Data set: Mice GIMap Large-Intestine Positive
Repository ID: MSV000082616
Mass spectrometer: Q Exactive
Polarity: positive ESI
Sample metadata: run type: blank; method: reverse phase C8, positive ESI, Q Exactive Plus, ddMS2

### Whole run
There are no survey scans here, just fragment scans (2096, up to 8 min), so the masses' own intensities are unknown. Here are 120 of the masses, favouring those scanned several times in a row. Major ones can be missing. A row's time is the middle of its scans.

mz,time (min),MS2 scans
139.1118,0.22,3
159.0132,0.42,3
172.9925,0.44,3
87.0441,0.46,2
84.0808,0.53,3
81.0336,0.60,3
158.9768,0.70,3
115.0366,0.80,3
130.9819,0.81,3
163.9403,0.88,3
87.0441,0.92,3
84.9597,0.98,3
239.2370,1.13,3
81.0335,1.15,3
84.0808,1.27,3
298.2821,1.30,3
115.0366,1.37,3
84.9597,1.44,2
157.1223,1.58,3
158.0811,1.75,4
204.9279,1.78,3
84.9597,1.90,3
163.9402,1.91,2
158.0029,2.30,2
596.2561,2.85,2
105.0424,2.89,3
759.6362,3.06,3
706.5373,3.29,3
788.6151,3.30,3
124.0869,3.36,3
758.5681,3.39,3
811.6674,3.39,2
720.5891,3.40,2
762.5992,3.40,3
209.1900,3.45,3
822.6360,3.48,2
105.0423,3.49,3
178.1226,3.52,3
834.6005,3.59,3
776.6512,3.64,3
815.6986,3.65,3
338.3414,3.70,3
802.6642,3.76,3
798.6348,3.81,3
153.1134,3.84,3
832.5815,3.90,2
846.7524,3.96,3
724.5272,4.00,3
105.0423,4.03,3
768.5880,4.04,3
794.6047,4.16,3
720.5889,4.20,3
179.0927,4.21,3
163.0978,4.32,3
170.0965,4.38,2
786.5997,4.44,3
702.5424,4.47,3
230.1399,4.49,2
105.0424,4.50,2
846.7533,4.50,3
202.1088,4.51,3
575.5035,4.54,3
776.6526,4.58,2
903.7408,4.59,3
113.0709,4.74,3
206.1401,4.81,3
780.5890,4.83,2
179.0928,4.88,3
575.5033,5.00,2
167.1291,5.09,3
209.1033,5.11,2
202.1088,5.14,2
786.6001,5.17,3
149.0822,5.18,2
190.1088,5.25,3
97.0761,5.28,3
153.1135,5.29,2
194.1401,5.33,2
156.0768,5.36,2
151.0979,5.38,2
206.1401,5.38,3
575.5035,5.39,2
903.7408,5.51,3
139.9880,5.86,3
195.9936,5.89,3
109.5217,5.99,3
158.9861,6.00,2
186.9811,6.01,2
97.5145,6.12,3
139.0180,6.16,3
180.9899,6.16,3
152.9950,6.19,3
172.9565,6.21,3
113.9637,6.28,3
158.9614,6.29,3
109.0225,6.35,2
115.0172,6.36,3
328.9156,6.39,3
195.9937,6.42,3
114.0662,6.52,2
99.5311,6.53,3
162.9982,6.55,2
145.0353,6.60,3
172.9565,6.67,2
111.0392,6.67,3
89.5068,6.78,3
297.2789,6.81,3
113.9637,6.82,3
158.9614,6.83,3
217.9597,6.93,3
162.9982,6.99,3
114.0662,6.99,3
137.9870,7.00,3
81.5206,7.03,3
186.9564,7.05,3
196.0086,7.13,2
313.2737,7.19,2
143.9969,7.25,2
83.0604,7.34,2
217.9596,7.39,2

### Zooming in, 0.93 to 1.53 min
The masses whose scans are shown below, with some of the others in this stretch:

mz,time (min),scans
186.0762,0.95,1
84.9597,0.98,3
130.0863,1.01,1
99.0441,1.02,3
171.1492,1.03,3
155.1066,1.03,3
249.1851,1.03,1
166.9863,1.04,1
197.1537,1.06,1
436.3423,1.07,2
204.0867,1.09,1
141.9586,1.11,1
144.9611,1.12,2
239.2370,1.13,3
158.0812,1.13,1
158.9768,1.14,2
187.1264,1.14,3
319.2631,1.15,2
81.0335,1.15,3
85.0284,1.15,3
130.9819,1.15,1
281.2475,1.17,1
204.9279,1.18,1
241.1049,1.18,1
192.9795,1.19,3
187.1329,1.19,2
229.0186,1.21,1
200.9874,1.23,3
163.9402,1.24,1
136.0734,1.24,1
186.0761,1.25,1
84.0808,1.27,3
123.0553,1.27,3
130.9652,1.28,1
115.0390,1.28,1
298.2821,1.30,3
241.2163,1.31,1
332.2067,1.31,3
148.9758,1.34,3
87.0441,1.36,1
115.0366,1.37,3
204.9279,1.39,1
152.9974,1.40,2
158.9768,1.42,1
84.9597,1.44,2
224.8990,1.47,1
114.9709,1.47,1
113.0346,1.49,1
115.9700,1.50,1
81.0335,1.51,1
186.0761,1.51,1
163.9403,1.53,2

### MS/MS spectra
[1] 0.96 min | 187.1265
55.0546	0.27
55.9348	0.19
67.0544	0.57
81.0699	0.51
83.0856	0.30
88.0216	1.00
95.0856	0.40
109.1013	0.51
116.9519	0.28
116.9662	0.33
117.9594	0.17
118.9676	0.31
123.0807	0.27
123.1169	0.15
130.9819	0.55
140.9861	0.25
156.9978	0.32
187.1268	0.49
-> Ion formula probably C9H19N2S+. This spectrum alone may not be enough to confirm it.

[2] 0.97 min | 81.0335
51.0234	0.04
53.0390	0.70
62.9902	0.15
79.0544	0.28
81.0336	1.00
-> Ion formula C5H5O+; adduct and structure open. (p = 1.00).
Peak formulas, by exact mass:
81.0336 = precursor
53.0390 = C4H5+ (CO lost)
51.0234 = C4H3+ (CH2O lost)

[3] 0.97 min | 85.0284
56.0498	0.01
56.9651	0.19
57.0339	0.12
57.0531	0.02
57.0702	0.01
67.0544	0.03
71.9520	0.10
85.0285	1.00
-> Ion C4H5O2+, likely [M+H]+ of C4H4O2; structure open.

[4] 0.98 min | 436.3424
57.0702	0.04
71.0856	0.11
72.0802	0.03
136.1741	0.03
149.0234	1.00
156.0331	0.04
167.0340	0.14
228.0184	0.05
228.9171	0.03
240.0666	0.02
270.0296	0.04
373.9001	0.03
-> Ion C26H46NO4+, likely [M+NH4]+ of C26H42O4; structure open. (p = 0.92). Class: Benzene and substituted derivatives.
Chance of each structure for C26H42O4 [M+NH4]+:
Dinonyl phthalate, CCCCCCCCCOC(=O)c1ccccc1C(=O)OCCCCCCCCC, p=0.11
Octyl decyl phthalate, CCCCCCCCCCOC(=O)c1ccccc1C(=O)OCCCCCCCC, p=0.05
1-O-heptyl 2-O-undecyl benzene-1,2-dicarboxylate, CCCCCCCCCCCOC(=O)c1ccccc1C(=O)OCCCCCCC, p=0.04
bis(2-ethylheptyl) benzene-1,2-dicarboxylate, CCCCCC(CC)COC(=O)c1ccccc1C(=O)OCC(CC)CCCCC, p=0.03
not listed, p=0.77
Peak formulas, by exact mass:
167.0340 = C8H7O4+
149.0234 = C8H5O3+
71.0856 = C5H11+
57.0702 = C4H9+

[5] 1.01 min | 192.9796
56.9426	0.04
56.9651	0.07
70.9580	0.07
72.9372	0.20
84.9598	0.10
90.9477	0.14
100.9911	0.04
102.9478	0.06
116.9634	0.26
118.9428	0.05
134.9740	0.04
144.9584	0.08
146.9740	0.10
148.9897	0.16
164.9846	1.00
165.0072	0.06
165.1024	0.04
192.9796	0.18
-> Reads as iron adduct ion (FeC4H9O5+). (p = 0.93)

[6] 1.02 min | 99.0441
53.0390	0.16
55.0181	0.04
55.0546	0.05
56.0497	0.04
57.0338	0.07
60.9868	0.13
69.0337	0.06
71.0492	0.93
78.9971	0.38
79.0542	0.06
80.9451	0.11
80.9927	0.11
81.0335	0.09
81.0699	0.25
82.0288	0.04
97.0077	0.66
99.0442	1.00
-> Ion formula C5H7O2+; adduct and structure open.

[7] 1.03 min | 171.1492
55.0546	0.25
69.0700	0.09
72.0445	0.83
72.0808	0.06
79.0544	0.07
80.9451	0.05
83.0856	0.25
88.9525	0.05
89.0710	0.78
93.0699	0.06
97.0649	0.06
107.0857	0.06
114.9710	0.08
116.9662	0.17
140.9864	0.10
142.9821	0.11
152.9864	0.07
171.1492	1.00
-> Ion C9H19N2O+, likely [M+H]+ of C9H18N2O; structure open. (p = 0.89).
Chance of each structure for C9H18N2O [M+H]+:
3-Cyclohexyl-1,1-dimethylurea, CN(C)C(=O)NC1CCCCC1, p=0.22
not listed, p=0.78
Peak formulas, by exact mass:
171.1492 = precursor
107.0857 = C8H11+
97.0649 = C6H9O+ (C3H10N2 lost)
93.0699 = C7H9+
89.0710 = C3H9N2O+ (C6H10 lost)
83.0856 = C6H11+ (C3H8N2O lost)
79.0544 = C6H7+
72.0808 = C4H10N+ (C5H9NO lost)
72.0445 = C3H6NO+ (C6H13N lost)
69.0700 = C5H9+
55.0546 = C4H7+

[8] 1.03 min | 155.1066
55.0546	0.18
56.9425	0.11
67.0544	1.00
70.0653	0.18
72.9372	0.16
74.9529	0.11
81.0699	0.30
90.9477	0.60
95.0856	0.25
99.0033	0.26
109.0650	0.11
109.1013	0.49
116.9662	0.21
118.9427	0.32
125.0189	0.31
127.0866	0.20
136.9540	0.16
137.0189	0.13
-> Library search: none. Formula: undetermined. Precursor loses CH2O2 to 109.1013, C2H6O to 109.0650, C2H4O2 to 95.0856. By mass alone: 127.0866 C6H11N2O+, 109.1013 C8H13+, 109.0650 C7H9O+, 95.0856 C7H11+, 81.0699 C6H9+, 67.0544 C5H7+, 55.0546 C4H7+.

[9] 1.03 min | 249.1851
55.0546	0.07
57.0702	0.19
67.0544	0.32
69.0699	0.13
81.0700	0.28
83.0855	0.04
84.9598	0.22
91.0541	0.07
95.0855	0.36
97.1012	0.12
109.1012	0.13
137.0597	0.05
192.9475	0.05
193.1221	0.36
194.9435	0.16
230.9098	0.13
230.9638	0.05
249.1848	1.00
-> Ion C16H25O2+, likely [M+H]+ of C16H24O2; structure open. (p = 0.80).
Chance of each structure for C16H24O2 [M+H]+:
3',5'-Bis(tert-butyl)-4'-hydroxyacetophenone, CC(=O)c1cc(C(C)(C)C)c(O)c(C(C)(C)C)c1, p=0.15
1-(3,5-ditert-butyl-2-hydroxyphenyl)ethanone, CC(=O)c1cc(C(C)(C)C)cc(C(C)(C)C)c1O, p=0.05
not listed, p=0.80
Peak formulas, by exact mass:
249.1848 = precursor
193.1221 = C12H17O2+ (C4H8 lost)
137.0597 = C8H9O2+
109.1012 = C8H13+
97.1012 = C7H13+
95.0855 = C7H11+
91.0541 = C7H7+
83.0855 = C6H11+
81.0700 = C6H9+
69.0699 = C5H9+
67.0544 = C5H7+
57.0702 = C4H9+
55.0546 = C4H7+

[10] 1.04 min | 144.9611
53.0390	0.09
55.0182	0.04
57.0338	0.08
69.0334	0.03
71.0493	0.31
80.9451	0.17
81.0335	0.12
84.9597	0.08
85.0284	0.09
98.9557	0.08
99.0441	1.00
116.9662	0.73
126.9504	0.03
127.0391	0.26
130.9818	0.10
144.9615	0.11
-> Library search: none. Formula: undetermined. Precursor loses CO to 116.9662, CH2O2 + H2O to 80.9451.

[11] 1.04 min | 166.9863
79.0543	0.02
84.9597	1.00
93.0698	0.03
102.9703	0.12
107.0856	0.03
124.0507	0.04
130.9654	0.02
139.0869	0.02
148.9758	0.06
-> Reads as inorganic or metal-containing ion. (p = 0.80)

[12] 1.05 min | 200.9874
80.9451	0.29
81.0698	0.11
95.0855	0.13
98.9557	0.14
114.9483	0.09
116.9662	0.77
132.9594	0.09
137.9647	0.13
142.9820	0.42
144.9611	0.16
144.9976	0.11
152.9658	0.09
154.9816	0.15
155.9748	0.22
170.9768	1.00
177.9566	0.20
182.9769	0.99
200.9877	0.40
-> Reads as inorganic or metal-containing ion. (p = 0.80)

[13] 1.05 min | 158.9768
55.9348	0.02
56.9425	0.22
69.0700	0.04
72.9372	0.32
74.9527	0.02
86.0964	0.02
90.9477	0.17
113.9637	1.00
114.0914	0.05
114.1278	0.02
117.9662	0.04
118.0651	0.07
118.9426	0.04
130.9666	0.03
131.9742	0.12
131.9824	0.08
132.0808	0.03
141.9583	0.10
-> Reads as inorganic or metal-containing ion. (p = 0.80)

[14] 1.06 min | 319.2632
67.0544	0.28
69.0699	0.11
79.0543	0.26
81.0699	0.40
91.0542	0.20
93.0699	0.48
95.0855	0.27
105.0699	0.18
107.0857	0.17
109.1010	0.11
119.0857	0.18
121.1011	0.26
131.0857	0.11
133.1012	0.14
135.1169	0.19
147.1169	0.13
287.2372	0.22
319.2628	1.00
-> Tentatively the lipid FA 20:3;O methyl ester (C21H36O3, [M+H-H2O]+). (p = 0.73).
Peak formulas, by exact mass:
319.2628 = precursor
287.2372 = C20H31O+ (CH4O lost)
147.1169 = C11H15+
135.1169 = C10H15+
133.1012 = C10H13+
131.0857 = C10H11+
121.1011 = C9H13+
119.0857 = C9H11+
109.1010 = C8H13+
107.0857 = C8H11+
105.0699 = C8H9+
95.0855 = C7H11+
93.0699 = C7H9+
91.0542 = C7H7+
81.0699 = C6H9+
79.0543 = C6H7+
69.0699 = C5H9+
67.0544 = C5H7+

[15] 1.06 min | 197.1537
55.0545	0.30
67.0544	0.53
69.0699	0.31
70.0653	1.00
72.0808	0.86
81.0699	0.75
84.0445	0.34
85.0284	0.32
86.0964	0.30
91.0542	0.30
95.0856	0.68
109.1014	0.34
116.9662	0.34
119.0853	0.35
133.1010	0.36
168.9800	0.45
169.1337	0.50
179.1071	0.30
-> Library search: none. Formula: undetermined. By mass alone: 169.1337 C9H17N2O+, 109.1014 C8H13+, 95.0856 C7H11+, 85.0284 C4H5O2+, 81.0699 C6H9+, 69.0699 C5H9+, 67.0544 C5H7+, 55.0545 C4H7+.

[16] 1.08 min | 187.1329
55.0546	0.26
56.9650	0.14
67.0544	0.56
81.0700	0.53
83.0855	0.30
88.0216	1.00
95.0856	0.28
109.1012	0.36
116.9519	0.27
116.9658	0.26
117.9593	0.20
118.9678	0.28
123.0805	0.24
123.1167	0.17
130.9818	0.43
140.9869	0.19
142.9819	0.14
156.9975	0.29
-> Ion C10H19O3+, likely [M+H]+ of C10H18O3; structure open. Some main peaks are unassigned, so the spectrum may be mixed.

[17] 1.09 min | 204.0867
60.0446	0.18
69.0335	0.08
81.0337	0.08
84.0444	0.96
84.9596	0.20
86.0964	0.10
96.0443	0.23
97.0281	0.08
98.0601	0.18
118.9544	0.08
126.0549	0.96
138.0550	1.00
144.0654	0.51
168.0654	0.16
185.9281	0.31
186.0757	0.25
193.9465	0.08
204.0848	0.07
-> [M+H-H2O]+ of C8H15NO6; probably N-acetylglucosamine, CC(=O)NC1C(O)OC(CO)C(O)C1O or a near isomer. (p = 0.76). Class: Organooxygen compounds.
Chance of each structure for C8H15NO6 [M+H-H2O]+:
N-acetylglucosamine, CC(=O)NC1C(O)OC(CO)C(O)C1O, p=0.32
N-Acetyl-D-Mannosamine, CC(=O)NC(C=O)C(O)C(O)C(O)CO, p=0.05
not listed, p=0.63
Peak formulas, by exact mass:
204.0848 = precursor
186.0757 = C8H12NO4+ (H2O lost)
168.0654 = C8H10NO3+ (2 H2O lost)
144.0654 = C6H10NO3+ (C2H4O2 lost)
138.0550 = C7H8NO2+
126.0549 = C6H8NO2+ (C2H6O3 lost)
98.0601 = C5H8NO+
97.0281 = C5H5O2+
96.0443 = C5H6NO+
86.0964 = C5H12N+
84.0444 = C4H6NO+
81.0337 = C5H5O+
69.0335 = C4H5O+
60.0446 = C2H6NO+

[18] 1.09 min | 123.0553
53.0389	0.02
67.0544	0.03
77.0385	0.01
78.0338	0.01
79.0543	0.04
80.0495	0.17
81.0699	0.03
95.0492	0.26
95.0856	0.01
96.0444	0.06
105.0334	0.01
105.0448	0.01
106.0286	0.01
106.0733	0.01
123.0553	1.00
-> Ion formula C6H7N2O+; adduct and structure open.

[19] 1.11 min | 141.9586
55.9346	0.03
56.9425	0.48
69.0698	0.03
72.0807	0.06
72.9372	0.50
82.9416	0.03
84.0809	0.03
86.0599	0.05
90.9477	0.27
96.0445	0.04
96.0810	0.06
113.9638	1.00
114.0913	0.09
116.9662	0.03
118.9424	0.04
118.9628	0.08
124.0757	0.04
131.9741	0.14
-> Reads as inorganic or metal-containing ion. (p = 0.80)

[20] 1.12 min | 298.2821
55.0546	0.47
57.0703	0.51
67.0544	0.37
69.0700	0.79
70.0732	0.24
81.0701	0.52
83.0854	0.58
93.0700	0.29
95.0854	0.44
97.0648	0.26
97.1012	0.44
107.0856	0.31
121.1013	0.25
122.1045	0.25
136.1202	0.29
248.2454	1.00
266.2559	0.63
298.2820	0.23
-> Ion formula probably C19H37O2+. The selected precursor is its M+1 isotope peak. (p = 0.86)

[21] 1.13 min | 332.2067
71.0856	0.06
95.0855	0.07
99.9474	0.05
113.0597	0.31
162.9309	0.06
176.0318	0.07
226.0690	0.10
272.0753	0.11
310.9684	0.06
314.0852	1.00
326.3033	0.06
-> Ion formula probably C16H30NO6+. This scan alone may not settle the call.

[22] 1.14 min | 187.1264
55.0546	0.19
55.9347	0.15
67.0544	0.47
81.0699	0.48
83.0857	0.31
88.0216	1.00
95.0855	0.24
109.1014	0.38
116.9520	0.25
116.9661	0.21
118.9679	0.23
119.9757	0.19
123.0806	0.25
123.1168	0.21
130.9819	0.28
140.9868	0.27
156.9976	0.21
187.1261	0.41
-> Ion formula probably C9H19N2S+. This spectrum alone may not be enough to confirm it.

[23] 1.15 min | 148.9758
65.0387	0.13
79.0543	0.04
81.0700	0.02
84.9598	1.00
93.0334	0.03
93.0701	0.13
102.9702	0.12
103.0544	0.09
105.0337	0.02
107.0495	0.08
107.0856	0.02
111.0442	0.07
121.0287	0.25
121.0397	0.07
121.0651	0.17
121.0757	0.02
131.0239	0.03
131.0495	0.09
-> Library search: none. Formula: undetermined. Precursor loses CH2O2 to 102.9702, CH2O2 + H2O to 84.9598.

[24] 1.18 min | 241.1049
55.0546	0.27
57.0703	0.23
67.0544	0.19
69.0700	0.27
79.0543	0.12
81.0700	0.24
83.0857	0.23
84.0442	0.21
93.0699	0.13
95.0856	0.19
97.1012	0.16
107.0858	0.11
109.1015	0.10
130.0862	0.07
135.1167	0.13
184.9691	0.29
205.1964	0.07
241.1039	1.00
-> Ion formula probably C10H18NaO5+. (p = 0.71).
Peak formulas, by exact mass:
241.1039 = precursor
109.1015 = C8H13+
107.0858 = C8H11+
97.1012 = C7H13+
95.0856 = C7H11+
93.0699 = C7H9+
83.0857 = C6H11+
81.0700 = C6H9+
79.0543 = C6H7+
69.0700 = C5H9+
67.0544 = C5H7+
57.0703 = C4H9+
55.0546 = C4H7+

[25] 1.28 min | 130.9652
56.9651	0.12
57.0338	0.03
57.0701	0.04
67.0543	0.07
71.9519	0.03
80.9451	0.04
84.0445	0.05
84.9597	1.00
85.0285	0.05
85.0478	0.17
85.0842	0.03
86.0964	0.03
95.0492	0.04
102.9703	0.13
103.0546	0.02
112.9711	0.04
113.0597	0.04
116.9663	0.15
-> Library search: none. Formula: undetermined. Precursor loses CO to 102.9703, CH2O2 to 84.9597, C2H2O3 to 56.9651.

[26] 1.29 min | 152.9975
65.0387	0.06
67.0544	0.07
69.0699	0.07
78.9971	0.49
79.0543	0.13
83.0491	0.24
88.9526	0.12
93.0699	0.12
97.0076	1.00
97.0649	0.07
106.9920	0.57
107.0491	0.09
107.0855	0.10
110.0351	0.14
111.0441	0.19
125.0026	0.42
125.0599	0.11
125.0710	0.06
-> Reads as metal adduct ion. (p = 0.77)

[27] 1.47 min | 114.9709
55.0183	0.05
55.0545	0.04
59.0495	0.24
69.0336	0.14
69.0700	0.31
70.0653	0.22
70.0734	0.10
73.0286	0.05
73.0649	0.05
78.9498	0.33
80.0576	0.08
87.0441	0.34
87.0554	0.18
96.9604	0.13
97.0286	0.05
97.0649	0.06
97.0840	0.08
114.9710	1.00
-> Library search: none. Formula: undetermined. Precursor loses H2O to 96.9604, 2 H2O to 78.9498.

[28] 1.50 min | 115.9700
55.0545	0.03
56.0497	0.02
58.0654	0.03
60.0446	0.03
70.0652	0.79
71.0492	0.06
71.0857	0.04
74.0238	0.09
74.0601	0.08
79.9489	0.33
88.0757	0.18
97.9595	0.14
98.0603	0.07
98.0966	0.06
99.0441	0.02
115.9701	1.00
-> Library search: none. Formula: undetermined. Precursor loses H2O to 97.9595, 2 H2O to 79.9489.

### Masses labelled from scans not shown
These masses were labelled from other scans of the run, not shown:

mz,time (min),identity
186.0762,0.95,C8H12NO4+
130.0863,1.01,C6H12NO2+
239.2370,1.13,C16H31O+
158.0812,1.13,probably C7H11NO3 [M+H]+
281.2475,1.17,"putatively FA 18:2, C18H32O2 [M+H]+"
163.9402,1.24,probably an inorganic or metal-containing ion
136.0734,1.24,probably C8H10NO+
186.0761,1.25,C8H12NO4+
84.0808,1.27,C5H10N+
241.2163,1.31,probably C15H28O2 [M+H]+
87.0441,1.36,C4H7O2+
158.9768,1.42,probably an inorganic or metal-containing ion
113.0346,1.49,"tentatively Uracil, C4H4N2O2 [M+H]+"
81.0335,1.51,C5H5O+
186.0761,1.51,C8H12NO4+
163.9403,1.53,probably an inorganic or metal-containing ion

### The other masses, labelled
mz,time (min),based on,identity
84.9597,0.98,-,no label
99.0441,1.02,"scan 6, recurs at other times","probably C5H7O2+ (perhaps background, or a peak's tail)"
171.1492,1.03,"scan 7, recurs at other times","probably C9H18N2O [M+H]+ (perhaps background, or a peak's tail)"
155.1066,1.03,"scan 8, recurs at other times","no label (perhaps background, or a peak's tail)"
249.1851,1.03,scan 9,probably C16H24O2 [M+H]+
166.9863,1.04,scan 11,probably an inorganic or metal-containing ion
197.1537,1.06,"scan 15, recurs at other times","no label (perhaps background, or a peak's tail)"
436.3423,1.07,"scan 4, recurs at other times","probably C26H42O4 [M+NH4]+ (perhaps background, or a peak's tail)"
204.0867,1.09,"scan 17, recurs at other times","likely N-acetylglucosamine or an isomer, C8H15NO6 [M+H-H2O]+ (perhaps background, or a peak's tail)"
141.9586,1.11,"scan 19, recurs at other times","probably an inorganic or metal-containing ion (perhaps background, or a peak's tail)"
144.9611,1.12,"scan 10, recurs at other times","no label (perhaps background, or a peak's tail)"
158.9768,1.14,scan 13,probably an inorganic or metal-containing ion
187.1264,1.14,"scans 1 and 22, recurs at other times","tentatively C9H19N2S+ (perhaps background, or a peak's tail)"
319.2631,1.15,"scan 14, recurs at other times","tentatively FA 20:3;O methyl ester, C21H36O3 [M+H-H2O]+ (perhaps background, or a peak's tail)"
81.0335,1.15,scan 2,C5H5O+
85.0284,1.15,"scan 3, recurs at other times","probably C4H4O2 [M+H]+ (perhaps background, or a peak's tail)"
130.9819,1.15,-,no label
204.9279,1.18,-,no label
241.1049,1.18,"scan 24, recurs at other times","tentatively C10H18NaO5+ (perhaps background, or a peak's tail)"
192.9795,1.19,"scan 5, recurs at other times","probably an iron adduct ion (perhaps background, or a peak's tail)"
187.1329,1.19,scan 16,probably C10H18O3 [M+H]+ (the spectrum may be mixed)
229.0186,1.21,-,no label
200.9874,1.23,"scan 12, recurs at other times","probably an inorganic or metal-containing ion (perhaps background, or a peak's tail)"
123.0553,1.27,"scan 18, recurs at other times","probably C6H7N2O+ (perhaps background, or a peak's tail)"
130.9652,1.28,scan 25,no label
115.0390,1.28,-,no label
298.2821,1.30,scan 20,perhaps an isotope peak of C19H37O2+
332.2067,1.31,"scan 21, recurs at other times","tentatively C16H30NO6+ (perhaps background, or a peak's tail)"
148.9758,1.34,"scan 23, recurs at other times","no label (perhaps background, or a peak's tail)"
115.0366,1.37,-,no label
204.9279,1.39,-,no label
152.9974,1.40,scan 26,probably a metal adduct ion
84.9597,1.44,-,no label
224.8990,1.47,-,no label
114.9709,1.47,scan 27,no label
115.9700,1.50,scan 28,no label